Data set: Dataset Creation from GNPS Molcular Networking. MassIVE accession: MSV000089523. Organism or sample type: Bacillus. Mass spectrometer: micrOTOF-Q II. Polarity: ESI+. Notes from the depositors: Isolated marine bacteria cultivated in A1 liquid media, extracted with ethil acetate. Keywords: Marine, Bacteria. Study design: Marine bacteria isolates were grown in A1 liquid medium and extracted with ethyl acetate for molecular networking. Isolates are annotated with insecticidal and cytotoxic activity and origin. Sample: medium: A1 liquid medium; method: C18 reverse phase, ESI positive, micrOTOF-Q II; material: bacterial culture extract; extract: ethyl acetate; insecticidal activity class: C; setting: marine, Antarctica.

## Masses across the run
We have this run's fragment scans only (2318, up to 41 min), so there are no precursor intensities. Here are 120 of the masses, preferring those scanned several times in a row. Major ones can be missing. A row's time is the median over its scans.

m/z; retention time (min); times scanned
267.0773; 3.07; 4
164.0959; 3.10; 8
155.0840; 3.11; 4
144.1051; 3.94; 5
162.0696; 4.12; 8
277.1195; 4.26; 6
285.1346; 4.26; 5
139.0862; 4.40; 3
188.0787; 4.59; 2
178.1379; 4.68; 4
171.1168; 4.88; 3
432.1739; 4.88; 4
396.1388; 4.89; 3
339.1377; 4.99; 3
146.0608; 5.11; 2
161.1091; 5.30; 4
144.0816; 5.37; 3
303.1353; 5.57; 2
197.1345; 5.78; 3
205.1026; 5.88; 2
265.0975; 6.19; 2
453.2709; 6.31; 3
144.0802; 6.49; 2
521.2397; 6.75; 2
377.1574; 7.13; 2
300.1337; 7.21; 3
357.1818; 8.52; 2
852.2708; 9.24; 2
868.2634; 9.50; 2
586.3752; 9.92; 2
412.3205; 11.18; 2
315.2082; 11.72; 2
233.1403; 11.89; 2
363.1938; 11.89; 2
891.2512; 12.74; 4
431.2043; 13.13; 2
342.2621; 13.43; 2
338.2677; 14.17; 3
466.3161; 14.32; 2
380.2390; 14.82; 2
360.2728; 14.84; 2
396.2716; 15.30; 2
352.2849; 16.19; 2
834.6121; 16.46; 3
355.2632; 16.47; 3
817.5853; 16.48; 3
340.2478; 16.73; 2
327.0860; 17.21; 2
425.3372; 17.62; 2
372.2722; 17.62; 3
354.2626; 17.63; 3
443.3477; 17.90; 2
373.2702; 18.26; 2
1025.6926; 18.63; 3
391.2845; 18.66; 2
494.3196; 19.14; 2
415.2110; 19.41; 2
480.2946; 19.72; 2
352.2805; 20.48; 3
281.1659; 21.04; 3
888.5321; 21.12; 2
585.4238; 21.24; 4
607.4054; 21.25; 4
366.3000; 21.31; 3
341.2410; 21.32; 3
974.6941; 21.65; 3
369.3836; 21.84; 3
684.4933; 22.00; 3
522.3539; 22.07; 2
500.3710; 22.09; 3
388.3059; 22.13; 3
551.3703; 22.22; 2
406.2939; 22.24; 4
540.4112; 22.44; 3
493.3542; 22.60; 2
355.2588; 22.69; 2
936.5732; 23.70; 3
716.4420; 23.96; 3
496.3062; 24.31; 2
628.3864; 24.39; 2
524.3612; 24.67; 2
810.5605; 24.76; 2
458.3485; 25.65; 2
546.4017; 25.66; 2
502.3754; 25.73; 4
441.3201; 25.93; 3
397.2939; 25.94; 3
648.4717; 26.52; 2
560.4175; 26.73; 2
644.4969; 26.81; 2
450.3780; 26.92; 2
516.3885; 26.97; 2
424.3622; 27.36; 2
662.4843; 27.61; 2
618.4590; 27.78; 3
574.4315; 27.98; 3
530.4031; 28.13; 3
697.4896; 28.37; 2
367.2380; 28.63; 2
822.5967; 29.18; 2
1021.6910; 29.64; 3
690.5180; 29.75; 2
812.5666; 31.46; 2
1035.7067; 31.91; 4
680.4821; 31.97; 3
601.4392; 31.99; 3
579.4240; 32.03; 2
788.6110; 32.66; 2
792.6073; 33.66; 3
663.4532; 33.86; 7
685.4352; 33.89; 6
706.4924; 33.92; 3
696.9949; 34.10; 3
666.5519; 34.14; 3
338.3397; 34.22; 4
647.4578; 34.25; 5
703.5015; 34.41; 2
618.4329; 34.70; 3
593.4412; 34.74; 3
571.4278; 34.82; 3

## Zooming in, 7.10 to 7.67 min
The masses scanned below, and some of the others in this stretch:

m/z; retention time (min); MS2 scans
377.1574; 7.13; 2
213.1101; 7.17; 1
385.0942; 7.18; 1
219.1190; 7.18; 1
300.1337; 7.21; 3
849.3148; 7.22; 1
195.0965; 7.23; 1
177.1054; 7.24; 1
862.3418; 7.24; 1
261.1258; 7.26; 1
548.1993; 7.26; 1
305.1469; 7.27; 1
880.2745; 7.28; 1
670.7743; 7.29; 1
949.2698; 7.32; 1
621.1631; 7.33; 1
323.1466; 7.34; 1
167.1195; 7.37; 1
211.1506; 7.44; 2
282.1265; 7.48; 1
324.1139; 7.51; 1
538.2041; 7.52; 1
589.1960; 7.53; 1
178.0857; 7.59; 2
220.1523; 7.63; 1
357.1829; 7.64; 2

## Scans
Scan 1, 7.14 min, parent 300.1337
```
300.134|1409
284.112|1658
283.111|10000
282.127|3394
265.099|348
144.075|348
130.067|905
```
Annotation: Composition C16H18N3O3+; not identified further. A better scan would help confirm this.

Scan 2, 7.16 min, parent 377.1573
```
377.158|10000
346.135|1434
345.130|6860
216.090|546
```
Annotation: Mass differences fit CH4O to 345.130. Formula: undetermined. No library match.

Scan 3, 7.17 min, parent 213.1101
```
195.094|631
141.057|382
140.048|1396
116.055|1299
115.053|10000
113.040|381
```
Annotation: Tentative formulas, best first: C11H17O4+, score 0.18. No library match.

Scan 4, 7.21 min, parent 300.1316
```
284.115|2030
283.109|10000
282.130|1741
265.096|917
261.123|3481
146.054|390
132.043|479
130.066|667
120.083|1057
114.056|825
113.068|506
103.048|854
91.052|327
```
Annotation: Ion C16H18N3O3+, likely [M+H]+ of C16H17N3O3; structure open. A better scan would help confirm this.
Chance of each structure for C16H17N3O3 [M+H]+:
- O=C1C2CC3(O)c4ccccc4NC3N2C(=O)C2CCCN12 (39%)
- not listed (61%)

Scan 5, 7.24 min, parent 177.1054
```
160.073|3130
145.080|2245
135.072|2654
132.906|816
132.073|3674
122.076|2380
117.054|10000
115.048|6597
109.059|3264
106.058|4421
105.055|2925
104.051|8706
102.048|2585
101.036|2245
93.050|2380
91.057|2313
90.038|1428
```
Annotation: Formula: undetermined. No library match.

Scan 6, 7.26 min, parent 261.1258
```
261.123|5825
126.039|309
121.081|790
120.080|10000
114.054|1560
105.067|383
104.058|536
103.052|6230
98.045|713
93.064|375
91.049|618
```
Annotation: Fragments: 120.080 C8H10N+, 114.054 C5H8NO2+, 103.052 C3H7N2O2+. Ion C14H17N2O3+, likely [M+H]+ of C14H16N2O3; structure open.

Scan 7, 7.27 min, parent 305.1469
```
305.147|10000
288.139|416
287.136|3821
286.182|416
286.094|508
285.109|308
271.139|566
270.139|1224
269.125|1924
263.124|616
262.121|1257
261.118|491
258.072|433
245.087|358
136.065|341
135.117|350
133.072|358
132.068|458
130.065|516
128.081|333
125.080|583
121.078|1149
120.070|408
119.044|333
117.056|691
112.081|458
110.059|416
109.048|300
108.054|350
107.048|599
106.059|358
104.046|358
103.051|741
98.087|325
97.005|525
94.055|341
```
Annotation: Mass differences fit H2O to 287.136, 2 H2O to 269.125, C6H12O6 to 125.080. Fragments with one fitting formula: 135.117 C10H15+. Formula: undetermined. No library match.

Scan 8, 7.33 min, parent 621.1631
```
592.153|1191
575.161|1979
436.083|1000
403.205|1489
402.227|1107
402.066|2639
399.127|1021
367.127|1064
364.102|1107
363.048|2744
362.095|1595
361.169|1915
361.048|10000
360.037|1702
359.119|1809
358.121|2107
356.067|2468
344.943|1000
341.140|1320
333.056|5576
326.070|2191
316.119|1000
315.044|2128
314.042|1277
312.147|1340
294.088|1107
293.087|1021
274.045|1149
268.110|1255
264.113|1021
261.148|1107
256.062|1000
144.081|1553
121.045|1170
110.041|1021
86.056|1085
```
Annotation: Tentative formulas, best first: C20H33N2O20+, score 0.16. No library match.

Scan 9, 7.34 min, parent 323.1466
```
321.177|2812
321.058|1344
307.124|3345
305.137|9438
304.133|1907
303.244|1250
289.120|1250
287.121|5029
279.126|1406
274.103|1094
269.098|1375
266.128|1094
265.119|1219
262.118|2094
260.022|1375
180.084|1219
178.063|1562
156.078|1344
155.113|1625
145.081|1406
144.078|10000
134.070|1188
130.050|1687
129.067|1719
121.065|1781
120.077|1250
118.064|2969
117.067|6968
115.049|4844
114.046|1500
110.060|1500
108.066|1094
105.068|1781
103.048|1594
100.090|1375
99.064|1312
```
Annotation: Fragments with one fitting formula: 103.048 C3H7N2O2+. Tentative formulas, best first: C13H19N6O4+, score 0.27. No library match.

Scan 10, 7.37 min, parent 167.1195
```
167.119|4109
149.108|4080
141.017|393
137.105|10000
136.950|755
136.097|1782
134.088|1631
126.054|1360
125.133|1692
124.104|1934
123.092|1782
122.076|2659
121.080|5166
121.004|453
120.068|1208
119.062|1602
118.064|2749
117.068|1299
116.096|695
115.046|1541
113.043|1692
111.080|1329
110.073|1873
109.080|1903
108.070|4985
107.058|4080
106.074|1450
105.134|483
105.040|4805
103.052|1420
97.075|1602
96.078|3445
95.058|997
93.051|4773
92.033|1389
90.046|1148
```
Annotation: Mass differences fit H2O to 149.108. Best ion formula, uncertain: C9H15N2O+. A better scan would help confirm this. Much of the strong signal is not assigned to this ion.

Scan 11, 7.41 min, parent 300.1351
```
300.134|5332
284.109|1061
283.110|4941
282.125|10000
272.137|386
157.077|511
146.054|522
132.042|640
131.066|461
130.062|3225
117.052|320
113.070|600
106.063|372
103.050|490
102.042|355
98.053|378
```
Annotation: Fragment formulas: 282.125 C16H16N3O2+, 146.054 C4H8N3O3+, 113.070 C5H9N2O+. Ion C16H18N3O3+, likely [M+H]+ of C16H17N3O3; structure open.
Chance of each structure for C16H17N3O3 [M+H]+:
- O=C1C2CC3(O)c4ccccc4NC3N2C(=O)C2CCCN12 (48%)
- not listed (52%)

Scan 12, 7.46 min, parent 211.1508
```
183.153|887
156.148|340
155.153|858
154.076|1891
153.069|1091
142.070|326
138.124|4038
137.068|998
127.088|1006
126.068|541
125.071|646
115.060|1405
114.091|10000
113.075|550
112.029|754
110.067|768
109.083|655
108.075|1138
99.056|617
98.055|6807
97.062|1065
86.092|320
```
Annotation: Formula: undetermined. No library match.

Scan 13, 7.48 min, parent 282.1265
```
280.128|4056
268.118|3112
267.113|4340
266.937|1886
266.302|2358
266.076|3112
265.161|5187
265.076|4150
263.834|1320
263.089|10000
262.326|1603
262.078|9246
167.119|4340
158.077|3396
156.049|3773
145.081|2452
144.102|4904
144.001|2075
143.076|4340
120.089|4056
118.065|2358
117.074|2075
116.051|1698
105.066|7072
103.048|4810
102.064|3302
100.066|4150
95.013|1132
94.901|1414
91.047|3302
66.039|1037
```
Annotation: Best ion formula, uncertain: C16H16N3O2+. This ion alone may not settle the call. Much of the strong signal is not assigned to this ion.

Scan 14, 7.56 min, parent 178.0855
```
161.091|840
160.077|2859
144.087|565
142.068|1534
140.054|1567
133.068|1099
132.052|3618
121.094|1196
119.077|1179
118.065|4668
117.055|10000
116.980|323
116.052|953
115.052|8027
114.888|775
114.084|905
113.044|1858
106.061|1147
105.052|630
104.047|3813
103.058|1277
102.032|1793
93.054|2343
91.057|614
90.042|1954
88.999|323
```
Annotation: Mass differences fit C2H4O2 to 118.065. Fragment formulas: 118.065 C8H8N+, 115.052 C9H7+, 102.032 C7H4N+. Ion C10H12NO2+, likely [M+H]+ of C10H11NO2; structure open. Much of the strong signal is not assigned to this ion.

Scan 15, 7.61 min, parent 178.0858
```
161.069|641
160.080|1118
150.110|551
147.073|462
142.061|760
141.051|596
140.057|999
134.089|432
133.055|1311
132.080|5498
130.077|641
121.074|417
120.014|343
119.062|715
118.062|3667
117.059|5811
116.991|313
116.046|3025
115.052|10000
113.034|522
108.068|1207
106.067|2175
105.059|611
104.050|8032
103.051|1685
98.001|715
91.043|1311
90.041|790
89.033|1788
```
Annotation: Peaks explained: 115.052 C9H7+, 104.050 C7H6N+. Ion C10H12NO2+, likely [M+H]+ of C10H11NO2; structure open.

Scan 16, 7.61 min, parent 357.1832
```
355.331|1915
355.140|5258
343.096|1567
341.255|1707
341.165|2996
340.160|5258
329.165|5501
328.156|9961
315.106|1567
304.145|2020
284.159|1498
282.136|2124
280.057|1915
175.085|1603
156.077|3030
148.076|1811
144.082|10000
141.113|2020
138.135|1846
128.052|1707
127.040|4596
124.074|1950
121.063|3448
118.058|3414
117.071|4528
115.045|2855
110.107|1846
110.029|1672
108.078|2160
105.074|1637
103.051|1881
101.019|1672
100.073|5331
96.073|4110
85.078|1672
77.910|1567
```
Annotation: Tentative formulas, best first: C17H29N2O4S+, score 0.38. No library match.

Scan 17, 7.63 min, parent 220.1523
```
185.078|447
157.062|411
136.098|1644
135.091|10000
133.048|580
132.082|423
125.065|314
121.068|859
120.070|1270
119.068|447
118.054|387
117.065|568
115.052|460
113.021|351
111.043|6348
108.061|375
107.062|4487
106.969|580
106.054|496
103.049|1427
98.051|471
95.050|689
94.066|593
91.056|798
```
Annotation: Formula: undetermined. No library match.

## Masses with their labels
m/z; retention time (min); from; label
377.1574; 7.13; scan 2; not assigned
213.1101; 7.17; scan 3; not assigned
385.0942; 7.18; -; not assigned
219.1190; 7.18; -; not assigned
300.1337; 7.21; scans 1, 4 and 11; probably C16H17N3O3 [M+H]+
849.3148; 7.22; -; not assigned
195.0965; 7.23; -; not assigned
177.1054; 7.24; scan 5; not assigned
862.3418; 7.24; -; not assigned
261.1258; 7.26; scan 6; probably C14H16N2O3 [M+H]+
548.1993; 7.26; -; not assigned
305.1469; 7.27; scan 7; not assigned
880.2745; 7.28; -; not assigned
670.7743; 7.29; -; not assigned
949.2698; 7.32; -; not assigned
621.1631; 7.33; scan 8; not assigned
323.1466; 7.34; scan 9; not assigned
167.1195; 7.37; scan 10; tentatively C9H15N2O+ (the spectrum may be mixed)
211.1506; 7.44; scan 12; not assigned
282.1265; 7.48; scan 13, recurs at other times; tentatively C16H16N3O2+ (the spectrum may be mixed) (perhaps background, or a peak's tail)
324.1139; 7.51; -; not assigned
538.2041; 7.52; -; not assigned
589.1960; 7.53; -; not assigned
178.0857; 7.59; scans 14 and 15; probably C10H11NO2 [M+H]+ (the spectrum may be mixed)
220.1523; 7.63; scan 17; not assigned
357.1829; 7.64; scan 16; not assigned